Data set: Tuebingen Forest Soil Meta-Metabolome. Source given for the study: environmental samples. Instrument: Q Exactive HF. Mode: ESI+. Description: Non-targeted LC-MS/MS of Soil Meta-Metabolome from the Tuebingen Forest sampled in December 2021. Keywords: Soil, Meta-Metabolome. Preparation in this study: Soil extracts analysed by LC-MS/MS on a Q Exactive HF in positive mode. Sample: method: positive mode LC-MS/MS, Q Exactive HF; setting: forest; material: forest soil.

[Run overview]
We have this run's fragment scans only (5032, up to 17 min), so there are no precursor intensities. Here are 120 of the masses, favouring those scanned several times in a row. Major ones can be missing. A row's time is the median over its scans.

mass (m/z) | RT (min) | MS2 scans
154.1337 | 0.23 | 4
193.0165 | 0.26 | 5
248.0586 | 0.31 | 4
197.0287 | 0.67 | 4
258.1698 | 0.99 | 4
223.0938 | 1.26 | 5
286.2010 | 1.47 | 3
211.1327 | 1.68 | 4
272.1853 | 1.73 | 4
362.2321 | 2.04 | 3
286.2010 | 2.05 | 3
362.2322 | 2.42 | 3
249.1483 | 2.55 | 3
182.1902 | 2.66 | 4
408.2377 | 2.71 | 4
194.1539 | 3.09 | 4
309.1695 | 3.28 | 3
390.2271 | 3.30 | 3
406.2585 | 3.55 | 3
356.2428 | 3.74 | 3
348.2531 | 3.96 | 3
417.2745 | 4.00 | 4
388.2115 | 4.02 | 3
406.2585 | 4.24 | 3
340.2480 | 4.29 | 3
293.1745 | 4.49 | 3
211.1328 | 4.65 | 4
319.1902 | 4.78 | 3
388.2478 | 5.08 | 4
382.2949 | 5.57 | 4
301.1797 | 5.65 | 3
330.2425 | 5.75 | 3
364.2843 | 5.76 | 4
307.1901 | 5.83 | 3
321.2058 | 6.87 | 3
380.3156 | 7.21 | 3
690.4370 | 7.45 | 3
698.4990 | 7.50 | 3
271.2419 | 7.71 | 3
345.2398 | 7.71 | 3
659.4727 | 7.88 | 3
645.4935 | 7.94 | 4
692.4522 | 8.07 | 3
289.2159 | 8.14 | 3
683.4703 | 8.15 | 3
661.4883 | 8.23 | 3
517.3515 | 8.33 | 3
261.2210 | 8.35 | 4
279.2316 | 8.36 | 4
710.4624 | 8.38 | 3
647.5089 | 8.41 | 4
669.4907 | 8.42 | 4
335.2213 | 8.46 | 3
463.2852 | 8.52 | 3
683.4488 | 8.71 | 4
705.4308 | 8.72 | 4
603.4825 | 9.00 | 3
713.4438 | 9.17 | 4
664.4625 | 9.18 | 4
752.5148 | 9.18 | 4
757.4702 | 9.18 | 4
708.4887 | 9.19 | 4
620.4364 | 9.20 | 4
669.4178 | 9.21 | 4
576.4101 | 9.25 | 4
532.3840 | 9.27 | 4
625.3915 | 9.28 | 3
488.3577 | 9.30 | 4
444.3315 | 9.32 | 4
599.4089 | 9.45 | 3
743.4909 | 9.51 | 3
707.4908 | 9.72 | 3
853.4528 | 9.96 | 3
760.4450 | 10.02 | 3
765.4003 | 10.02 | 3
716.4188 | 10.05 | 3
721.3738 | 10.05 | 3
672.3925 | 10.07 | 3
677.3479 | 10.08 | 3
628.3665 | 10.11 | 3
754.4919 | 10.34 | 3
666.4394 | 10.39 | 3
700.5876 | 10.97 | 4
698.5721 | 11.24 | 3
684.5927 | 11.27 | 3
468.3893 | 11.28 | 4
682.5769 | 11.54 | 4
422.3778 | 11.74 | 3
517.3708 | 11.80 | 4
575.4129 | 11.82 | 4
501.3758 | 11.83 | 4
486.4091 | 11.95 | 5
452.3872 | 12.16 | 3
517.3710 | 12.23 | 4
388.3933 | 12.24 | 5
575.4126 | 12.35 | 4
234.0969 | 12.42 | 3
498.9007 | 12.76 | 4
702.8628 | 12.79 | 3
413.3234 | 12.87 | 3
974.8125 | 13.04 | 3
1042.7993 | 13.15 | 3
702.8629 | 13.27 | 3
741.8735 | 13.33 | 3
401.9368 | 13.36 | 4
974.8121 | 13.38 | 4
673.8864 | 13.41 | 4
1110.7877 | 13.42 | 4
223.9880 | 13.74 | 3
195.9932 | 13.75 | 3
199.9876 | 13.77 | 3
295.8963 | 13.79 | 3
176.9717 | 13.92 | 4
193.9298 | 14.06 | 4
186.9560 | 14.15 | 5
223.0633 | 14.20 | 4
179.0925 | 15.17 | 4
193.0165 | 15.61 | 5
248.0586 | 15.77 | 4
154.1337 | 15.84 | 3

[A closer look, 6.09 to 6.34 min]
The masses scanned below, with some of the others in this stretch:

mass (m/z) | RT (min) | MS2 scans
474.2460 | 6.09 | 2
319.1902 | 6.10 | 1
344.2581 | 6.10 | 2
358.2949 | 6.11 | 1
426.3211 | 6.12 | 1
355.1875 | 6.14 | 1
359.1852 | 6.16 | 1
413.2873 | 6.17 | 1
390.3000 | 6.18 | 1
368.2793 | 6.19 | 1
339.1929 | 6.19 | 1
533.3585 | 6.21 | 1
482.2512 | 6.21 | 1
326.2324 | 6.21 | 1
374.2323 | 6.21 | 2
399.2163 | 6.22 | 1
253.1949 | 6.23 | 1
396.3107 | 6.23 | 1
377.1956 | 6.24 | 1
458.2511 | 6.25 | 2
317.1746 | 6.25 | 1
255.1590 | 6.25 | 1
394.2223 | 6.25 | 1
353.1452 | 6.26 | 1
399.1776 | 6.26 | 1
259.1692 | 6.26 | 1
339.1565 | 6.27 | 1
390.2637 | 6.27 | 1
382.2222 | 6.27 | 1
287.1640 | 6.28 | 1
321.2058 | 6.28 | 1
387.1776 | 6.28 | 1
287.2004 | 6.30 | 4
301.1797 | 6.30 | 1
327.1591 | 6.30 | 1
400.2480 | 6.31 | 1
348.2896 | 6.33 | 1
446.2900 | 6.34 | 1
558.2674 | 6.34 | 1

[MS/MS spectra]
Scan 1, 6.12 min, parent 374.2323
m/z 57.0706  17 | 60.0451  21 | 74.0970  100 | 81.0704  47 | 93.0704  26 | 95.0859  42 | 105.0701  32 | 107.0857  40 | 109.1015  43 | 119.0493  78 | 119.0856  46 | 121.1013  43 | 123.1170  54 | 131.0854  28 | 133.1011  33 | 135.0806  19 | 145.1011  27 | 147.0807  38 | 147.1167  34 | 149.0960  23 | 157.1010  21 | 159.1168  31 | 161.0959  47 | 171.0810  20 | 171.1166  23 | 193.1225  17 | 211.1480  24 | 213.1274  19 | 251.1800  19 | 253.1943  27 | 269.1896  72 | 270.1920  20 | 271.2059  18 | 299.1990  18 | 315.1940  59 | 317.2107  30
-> Best ion formula, uncertain: C22H32NO4+. Estimated probability 0.65.
Annotated peaks: 317.2107: C20H29O3+ loss of C2H3NO | 271.2059: C19H27O+ | 269.1896: C19H25O+ | 251.1800: C19H23+ | 213.1274: C15H17O+ | 211.1480: C16H19+ | 193.1225: C12H17O2+ | 171.0810: C12H11O+ | 161.0959: C11H13O+ | 135.0806: C9H11O+ | 119.0856: C9H11+ | 119.0493: C8H7O+ | 109.1015: C8H13+ | 107.0857: C8H11+ | 105.0701: C8H9+ | 95.0859: C7H11+ | 93.0704: C7H9+ | 81.0704: C6H9+ | 74.0970: C4H12N+ | 60.0451: C2H6NO+ | 57.0706: C4H9+

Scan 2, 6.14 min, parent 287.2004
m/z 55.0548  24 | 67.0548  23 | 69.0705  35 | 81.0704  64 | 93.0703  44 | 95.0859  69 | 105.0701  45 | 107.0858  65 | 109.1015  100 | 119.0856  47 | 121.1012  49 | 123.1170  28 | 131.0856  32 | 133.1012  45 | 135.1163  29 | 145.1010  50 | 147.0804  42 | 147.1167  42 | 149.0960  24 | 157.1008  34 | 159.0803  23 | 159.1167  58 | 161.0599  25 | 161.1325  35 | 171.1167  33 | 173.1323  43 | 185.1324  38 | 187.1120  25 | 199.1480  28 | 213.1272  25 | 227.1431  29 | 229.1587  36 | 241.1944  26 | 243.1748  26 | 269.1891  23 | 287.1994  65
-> Composition C19H27O2+; not identified further. Estimated probability 1.00.
Annotated peaks: 287.1994: precursor | 243.1748: C17H23O+ loss of C2H4O | 241.1944: C18H25+ loss of CH2O2 | 229.1587: C16H21O+ loss of C3H6O | 227.1431: C16H19O+ loss of C3H8O | 213.1272: C15H17O+ loss of C4H10O | 199.1480: C15H19+ loss of C4H8O2 | 187.1120: C13H15O+ | 185.1324: C14H17+ | 161.1325: C12H17+ | 161.0599: C10H9O2+ | 159.0803: C11H11O+ | 119.0856: C9H11+ | 109.1015: C8H13+ | 107.0858: C8H11+ | 105.0701: C8H9+ | 95.0859: C7H11+ | 93.0703: C7H9+ | 81.0704: C6H9+ | 69.0705: C5H9+ | 67.0548: C5H7+ | 55.0548: C4H7+

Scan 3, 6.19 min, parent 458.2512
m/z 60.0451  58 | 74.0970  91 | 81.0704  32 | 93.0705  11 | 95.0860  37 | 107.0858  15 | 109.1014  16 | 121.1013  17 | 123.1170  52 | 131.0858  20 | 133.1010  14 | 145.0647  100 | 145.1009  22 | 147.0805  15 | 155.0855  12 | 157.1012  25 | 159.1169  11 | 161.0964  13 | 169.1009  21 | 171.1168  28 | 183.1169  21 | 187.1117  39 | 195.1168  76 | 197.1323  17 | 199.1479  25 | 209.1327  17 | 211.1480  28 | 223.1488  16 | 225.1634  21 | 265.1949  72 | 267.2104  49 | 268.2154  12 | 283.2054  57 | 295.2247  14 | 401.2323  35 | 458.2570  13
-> Composition C24H37NNaO6+; not identified further. Another ion of the same compound would help confirm this. Estimated probability 0.92.
Annotated peaks: 458.2570: precursor | 401.2323: C24H33O5+ | 295.2247: C16H32NaO3+ | 283.2054: C20H27O+ | 267.2104: C20H27+ | 265.1949: C20H25+ | 225.1634: C17H21+ | 223.1488: C17H19+ | 211.1480: C16H19+ | 209.1327: C16H17+ | 199.1479: C15H19+ | 197.1323: C15H17+ | 195.1168: C15H15+ | 187.1117: C13H15O+ | 183.1169: C14H15+ | 169.1009: C13H13+ | 161.0964: C11H13O+ | 155.0855: C12H11+ | 145.0647: C10H9O+ | 109.1014: C8H13+ | 107.0858: C8H11+ | 95.0860: C7H11+ | 93.0705: C7H9+ | 81.0704: C6H9+ | 74.0970: C4H12N+ | 60.0451: C2H6NO+

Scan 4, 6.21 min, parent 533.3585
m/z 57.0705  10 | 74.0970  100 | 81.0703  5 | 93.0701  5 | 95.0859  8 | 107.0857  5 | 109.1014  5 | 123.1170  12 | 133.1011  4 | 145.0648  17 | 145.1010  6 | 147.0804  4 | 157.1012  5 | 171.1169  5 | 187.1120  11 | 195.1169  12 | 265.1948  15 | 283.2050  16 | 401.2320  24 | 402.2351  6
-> Ranked ion formulas (unconfirmed): C30H49N2O6+ 0.49. Fragments with one fitting formula: 95.0859 C7H11+, 74.0970 C4H12N+.

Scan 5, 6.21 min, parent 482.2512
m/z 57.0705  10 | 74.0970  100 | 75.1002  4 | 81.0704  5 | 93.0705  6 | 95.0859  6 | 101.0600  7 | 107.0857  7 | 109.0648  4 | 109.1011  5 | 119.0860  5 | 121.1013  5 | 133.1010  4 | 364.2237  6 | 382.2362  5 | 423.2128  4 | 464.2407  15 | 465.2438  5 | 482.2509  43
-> Best ion formula, uncertain: C26H37NNaO6+. Another ion of the same compound would help confirm this. Estimated probability 0.74.
Annotated peaks: 482.2509: precursor | 464.2407: C26H35NNaO5+ loss of H2O | 382.2362: C22H33NNaO3+ | 119.0860: C9H11+ | 109.1011: C8H13+ | 109.0648: C7H9O+ | 107.0857: C8H11+ | 101.0600: C5H9O2+ | 95.0859: C7H11+ | 93.0705: C7H9+ | 81.0704: C6H9+ | 74.0970: C4H12N+ | 57.0705: C4H9+

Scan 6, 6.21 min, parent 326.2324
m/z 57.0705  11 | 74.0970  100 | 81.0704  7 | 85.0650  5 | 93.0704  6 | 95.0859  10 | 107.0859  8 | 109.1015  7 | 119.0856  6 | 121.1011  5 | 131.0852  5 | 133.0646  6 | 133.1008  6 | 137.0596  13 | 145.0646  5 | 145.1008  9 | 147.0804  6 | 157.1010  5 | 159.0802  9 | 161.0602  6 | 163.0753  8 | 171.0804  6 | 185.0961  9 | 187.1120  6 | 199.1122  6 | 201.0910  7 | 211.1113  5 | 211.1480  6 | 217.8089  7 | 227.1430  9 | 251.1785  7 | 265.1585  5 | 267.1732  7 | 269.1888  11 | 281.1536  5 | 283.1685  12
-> Composition C18H32NO4+; not identified further. Estimated probability 0.92.
Annotated peaks: 227.1430: C16H19O+ | 211.1480: C16H19+ | 171.0804: C12H11O+ | 163.0753: C10H11O2+ | 161.0602: C10H9O2+ | 159.0802: C11H11O+ | 145.0646: C10H9O+ | 137.0596: C8H9O2+ | 133.0646: C9H9O+ | 119.0856: C9H11+ | 109.1015: C8H13+ | 107.0859: C8H11+ | 95.0859: C7H11+ | 93.0704: C7H9+ | 85.0650: C5H9O+ | 81.0704: C6H9+ | 57.0705: C4H9+

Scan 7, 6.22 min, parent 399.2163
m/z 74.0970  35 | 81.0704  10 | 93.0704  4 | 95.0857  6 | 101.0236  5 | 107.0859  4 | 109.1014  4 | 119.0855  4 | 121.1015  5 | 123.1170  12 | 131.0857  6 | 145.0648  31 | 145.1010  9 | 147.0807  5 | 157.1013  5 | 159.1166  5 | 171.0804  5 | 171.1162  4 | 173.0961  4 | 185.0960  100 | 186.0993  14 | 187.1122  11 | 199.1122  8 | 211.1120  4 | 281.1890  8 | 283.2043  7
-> Composition C24H31O5+; not identified further. Estimated probability 0.99.
Structure candidates, most likely first: C=C(C)c1ccc2c(c1)C(=O)CC1C(C)(COC(=O)CCC(=O)O)CCCC21C as [M+H]+ (in silico): 11% | Abiesadine r, CC(C)(O)c1ccc2c(c1)C(=O)CC1C(C)(COC(=O)CCC(=O)O)CCCC21C as [M+H-H2O]+: 10% | CC(=O)c1ccc2c(c1)C=CC1C(C)(CCOC(=O)CCC(=O)O)CCCC21C as [M+H]+ (in silico): 3% | something else: 76%
Annotated peaks: 211.1120: C15H15O+ | 199.1122: C14H15O+ | 187.1122: C13H15O+ | 185.0960: C13H13O+ | 173.0961: C12H13O+ | 171.0804: C12H11O+ | 145.0648: C10H9O+ | 119.0855: C9H11+ | 109.1014: C8H13+ | 107.0859: C8H11+ | 101.0236: C4H5O3+ | 95.0857: C7H11+ | 93.0704: C7H9+ | 81.0704: C6H9+

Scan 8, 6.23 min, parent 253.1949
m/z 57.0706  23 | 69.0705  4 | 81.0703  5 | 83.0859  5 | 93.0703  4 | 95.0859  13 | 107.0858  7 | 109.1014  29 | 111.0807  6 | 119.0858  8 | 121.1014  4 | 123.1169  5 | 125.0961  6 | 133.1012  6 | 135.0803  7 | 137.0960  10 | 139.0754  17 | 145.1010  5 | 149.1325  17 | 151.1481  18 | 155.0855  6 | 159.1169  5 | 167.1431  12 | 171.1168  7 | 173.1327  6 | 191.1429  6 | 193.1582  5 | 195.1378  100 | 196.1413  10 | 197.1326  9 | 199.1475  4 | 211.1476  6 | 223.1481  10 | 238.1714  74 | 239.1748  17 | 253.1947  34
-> Composition C19H25+; not identified further. A better scan would help confirm this. Estimated probability 0.98.
Annotated peaks: 253.1947: precursor | 238.1714: C18H22+• | 223.1481: C17H19+ loss of C2H6 | 211.1476: C16H19+ loss of C3H6 | 199.1475: C15H19+ loss of C4H6 | 197.1326: C15H17+ loss of C4H8 | 155.0855: C12H11+ loss of C7H14 | 151.1481: C11H19+ | 149.1325: C11H17+ | 119.0858: C9H11+ | 109.1014: C8H13+ | 107.0858: C8H11+ | 95.0859: C7H11+ | 93.0703: C7H9+ | 83.0859: C6H11+ | 81.0703: C6H9+ | 69.0705: C5H9+ | 57.0706: C4H9+

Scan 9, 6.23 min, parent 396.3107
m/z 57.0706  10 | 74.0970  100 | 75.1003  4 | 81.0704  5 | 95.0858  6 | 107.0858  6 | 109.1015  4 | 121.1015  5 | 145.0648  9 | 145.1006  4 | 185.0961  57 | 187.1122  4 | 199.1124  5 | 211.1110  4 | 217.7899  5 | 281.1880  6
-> Composition C23H42NO4+; not identified further. Estimated probability 0.98.
Annotated peaks: 199.1124: C14H15O+ | 187.1122: C13H15O+ | 185.0961: C13H13O+ | 145.0648: C10H9O+ | 109.1015: C8H13+ | 107.0858: C8H11+ | 95.0858: C7H11+ | 81.0704: C6H9+ | 57.0706: C4H9+

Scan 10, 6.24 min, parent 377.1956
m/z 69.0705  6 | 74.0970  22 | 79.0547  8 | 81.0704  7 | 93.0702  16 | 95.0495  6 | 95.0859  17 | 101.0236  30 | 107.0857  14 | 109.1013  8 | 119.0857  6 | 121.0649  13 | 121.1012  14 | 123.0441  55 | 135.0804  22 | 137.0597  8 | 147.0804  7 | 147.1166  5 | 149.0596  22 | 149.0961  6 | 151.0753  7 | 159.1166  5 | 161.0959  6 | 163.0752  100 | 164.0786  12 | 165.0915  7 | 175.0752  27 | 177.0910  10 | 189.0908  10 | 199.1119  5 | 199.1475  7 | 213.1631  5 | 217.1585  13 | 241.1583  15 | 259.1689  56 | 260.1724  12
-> C21H29O6+; most likely C21H28O6 as [M+H]+. No structure assigned. Estimated probability 1.00.
Structure candidates for C21H28O6 [M+H]+, most likely first: CC1(COC(=O)CCC(=O)O)CCCC2(C)C3CCC(=O)C=C3C(=O)CC12: 21% | something else: 79%
Annotated peaks: 259.1689: C17H23O2+ | 241.1583: C17H21O+ | 217.1585: C15H21O+ | 213.1631: C16H21+ | 199.1475: C15H19+ | 199.1119: C14H15O+ | 189.0908: C12H13O2+ | 177.0910: C11H13O2+ | 175.0752: C11H11O2+ | 165.0915: C10H13O2+ | 163.0752: C10H11O2+ | 161.0959: C11H13O+ | 151.0753: C9H11O2+ | 149.0596: C9H9O2+ | 137.0597: C8H9O2+ | 135.0804: C9H11O+ | 123.0441: C7H7O2+ | 121.0649: C8H9O+ | 119.0857: C9H11+ | 109.1013: C8H13+ | 107.0857: C8H11+ | 101.0236: C4H5O3+ | 95.0859: C7H11+ | 95.0495: C6H7O+ | 93.0702: C7H9+ | 81.0704: C6H9+ | 79.0547: C6H7+ | 69.0705: C5H9+

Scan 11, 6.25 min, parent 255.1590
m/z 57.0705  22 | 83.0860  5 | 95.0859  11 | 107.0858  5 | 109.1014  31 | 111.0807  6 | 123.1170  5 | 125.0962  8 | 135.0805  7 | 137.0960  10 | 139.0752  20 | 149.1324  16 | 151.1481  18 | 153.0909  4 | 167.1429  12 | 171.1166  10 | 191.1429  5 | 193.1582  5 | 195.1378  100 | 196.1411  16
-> C14H23O4+; most likely C14H22O4 as [M+H]+. No structure assigned. Estimated probability 0.89.
Annotated peaks: 195.1378: C12H19O2+ loss of C2H4O2 | 193.1582: C13H21O+ loss of CH2O3 | 191.1429: C13H19O+ loss of CH2O2 + H2O | 167.1429: C11H19O+ loss of C3H4O3 | 153.0909: C9H13O2+ | 151.1481: C11H19+ | 149.1324: C11H17+ | 139.0752: C8H11O2+ | 137.0960: C9H13O+ | 135.0805: C9H11O+ | 125.0962: C8H13O+ | 111.0807: C7H11O+ | 109.1014: C8H13+ | 107.0858: C8H11+ | 95.0859: C7H11+ | 83.0860: C6H11+ | 57.0705: C4H9+

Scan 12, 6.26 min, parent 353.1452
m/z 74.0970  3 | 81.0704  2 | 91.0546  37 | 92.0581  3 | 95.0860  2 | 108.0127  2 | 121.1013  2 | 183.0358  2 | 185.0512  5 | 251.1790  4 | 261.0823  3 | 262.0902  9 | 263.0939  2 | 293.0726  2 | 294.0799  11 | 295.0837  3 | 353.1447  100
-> [M]+ of C25H22P, probably Benzyltriphenylphosphonium, c1ccc(C[P+](c2ccccc2)(c2ccccc2)c2ccccc2)cc1.

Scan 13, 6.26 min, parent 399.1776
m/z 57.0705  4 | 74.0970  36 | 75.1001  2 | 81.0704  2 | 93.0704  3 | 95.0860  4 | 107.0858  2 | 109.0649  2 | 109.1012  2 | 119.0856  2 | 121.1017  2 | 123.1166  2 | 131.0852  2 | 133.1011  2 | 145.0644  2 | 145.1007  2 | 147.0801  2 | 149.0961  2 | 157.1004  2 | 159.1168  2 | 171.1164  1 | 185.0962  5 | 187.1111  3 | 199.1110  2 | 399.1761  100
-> Comes out with scan 10, and together they fit one molecule, C21H28O6, as [M+H]+ there and [M+Na]+ here. The ion is then C21H28NaO6+.

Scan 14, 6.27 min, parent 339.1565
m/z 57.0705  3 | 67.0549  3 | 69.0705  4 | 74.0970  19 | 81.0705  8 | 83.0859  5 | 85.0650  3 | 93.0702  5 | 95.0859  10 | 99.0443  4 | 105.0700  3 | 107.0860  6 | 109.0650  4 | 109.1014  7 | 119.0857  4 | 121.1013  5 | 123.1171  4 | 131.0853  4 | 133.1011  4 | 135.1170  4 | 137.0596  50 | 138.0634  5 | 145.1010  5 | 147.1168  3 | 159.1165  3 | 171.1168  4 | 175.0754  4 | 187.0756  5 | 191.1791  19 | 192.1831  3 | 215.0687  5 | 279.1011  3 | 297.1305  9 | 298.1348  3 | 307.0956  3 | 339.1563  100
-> C19H24NaO4+; most likely C19H24O4 as [M+Na]+. No structure assigned. Estimated probability 0.75.
Annotated peaks: 339.1563: precursor | 215.0687: C11H12NaO3+ | 187.0756: C12H11O2+ | 175.0754: C11H11O2+ | 137.0596: C8H9O2+ | 119.0857: C9H11+ | 109.1014: C8H13+ | 109.0650: C7H9O+ | 107.0860: C8H11+ | 105.0700: C8H9+ | 99.0443: C5H7O2+ | 95.0859: C7H11+ | 93.0702: C7H9+ | 85.0650: C5H9O+ | 83.0859: C6H11+ | 81.0705: C6H9+ | 69.0705: C5H9+ | 67.0549: C5H7+ | 57.0705: C4H9+

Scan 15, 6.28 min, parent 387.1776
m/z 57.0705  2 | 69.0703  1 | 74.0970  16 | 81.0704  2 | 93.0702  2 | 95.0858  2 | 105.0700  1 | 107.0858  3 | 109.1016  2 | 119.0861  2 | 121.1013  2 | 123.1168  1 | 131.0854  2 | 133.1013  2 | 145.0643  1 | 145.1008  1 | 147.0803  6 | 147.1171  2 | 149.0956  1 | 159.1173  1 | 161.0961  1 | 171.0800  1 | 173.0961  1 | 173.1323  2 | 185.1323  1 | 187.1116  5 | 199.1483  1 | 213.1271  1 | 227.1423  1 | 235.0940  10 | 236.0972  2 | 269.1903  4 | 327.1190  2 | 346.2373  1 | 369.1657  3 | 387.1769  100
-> C20H28NaO6+; most likely C20H28O6 as [M+Na]+. No structure assigned. Estimated probability 0.94.
Annotated peaks: 387.1769: precursor | 269.1903: C19H25O+ | 235.0940: C11H16NaO4+ | 213.1271: C15H17O+ | 199.1483: C15H19+ | 187.1116: C13H15O+ | 185.1323: C14H17+ | 173.0961: C12H13O+ | 171.0800: C12H11O+ | 161.0961: C11H13O+ | 145.0643: C10H9O+ | 119.0861: C9H11+ | 109.1016: C8H13+ | 107.0858: C8H11+ | 105.0700: C8H9+ | 95.0858: C7H11+ | 93.0702: C7H9+ | 81.0704: C6H9+ | 69.0703: C5H9+ | 57.0705: C4H9+

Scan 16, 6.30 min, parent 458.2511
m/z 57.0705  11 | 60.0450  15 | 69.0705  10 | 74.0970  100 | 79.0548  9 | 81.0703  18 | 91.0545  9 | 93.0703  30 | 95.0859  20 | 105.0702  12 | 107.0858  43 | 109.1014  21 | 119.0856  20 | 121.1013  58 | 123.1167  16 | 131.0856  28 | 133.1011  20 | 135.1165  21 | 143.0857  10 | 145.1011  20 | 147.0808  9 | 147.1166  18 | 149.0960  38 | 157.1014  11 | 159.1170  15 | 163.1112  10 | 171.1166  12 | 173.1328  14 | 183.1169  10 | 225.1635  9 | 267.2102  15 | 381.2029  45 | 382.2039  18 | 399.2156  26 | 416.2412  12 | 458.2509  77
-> Best ion formula, uncertain: C24H37NNaO6+. Another ion of the same compound would help confirm this. Estimated probability 0.89.
Annotated peaks: 458.2509: precursor | 416.2412: C22H35NNaO5+ loss of C2H2O | 399.2156: C22H32NaO5+ loss of C2H5NO | 267.2102: C20H27+ | 225.1635: C17H21+ | 183.1169: C14H15+ | 163.1112: C11H15O+ | 143.0857: C11H11+ | 119.0856: C9H11+ | 109.1014: C8H13+ | 107.0858: C8H11+ | 105.0702: C8H9+ | 95.0859: C7H11+ | 93.0703: C7H9+ | 91.0545: C7H7+ | 81.0703: C6H9+ | 79.0548: C6H7+ | 74.0970: C4H12N+ | 69.0705: C5H9+ | 60.0450: C2H6NO+ | 57.0705: C4H9+

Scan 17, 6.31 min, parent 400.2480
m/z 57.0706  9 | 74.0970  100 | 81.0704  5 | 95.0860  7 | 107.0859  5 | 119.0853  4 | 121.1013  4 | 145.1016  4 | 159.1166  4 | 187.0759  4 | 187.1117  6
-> Fragments with one fitting formula: 107.0859 C8H11+, 95.0860 C7H11+.

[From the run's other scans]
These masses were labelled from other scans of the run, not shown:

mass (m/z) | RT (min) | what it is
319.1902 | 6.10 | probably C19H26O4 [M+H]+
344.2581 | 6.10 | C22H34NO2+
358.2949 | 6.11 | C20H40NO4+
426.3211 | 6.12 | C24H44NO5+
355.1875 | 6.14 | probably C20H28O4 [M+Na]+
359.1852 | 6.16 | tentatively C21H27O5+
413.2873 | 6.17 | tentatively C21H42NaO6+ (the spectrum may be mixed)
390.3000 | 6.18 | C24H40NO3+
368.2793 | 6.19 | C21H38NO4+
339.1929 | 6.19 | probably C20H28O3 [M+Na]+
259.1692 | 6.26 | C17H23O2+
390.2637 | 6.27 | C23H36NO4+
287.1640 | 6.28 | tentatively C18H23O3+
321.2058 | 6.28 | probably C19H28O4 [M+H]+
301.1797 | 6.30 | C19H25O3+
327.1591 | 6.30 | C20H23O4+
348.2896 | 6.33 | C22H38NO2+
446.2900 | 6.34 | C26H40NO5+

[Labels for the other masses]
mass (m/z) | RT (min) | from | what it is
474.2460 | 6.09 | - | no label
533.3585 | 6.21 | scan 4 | no label
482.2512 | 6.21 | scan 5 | tentatively C26H37NNaO6+
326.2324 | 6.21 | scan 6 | C18H32NO4+
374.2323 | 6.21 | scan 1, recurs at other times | tentatively C22H32NO4+ (perhaps background, or a peak's tail)
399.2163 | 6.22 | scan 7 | C24H31O5+
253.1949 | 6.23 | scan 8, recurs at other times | probably C19H25+ (perhaps background, or a peak's tail)
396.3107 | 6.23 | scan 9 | C23H42NO4+
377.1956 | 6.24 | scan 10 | probably C21H28O6 [M+H]+
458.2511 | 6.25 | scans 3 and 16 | probably C24H37NNaO6+
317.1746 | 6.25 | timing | probably [M+H]+ of the molecule that gives 339.1565 (C19H24O4)
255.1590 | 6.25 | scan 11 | probably C14H22O4 [M+H]+
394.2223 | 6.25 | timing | probably [M+NH4]+ of the molecule that gives 377.1956 (C21H28O6)
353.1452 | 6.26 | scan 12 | likely Benzyltriphenylphosphonium, C25H22P [M]+, usually a lab contaminant
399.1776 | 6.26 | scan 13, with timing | probably [M+Na]+ of the molecule that gives 377.1956 (C21H28O6)
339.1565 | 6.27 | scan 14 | probably C19H24O4 [M+Na]+
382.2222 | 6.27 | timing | probably [M+NH4]+ of the molecule that gives 387.1776 (C20H28O6)
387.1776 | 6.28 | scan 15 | probably C20H28O6 [M+Na]+
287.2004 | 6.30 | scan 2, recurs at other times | C19H27O2+ (perhaps background, or a peak's tail)
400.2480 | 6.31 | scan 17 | no label
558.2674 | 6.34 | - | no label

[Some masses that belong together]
- At 6.24 min, 3 masses probably come from one molecule, C21H28O6: 377.1956 [M+H]+, 399.1776 [M+Na]+ and 394.2223 [M+NH4]+.
- At 6.27 min, 2 masses probably come from one molecule, C19H24O4: 339.1565 [M+Na]+ and 317.1746 [M+H]+.
- At 6.28 min, 2 masses probably come from one molecule, C20H28O6: 387.1776 [M+Na]+ and 382.2222 [M+NH4]+.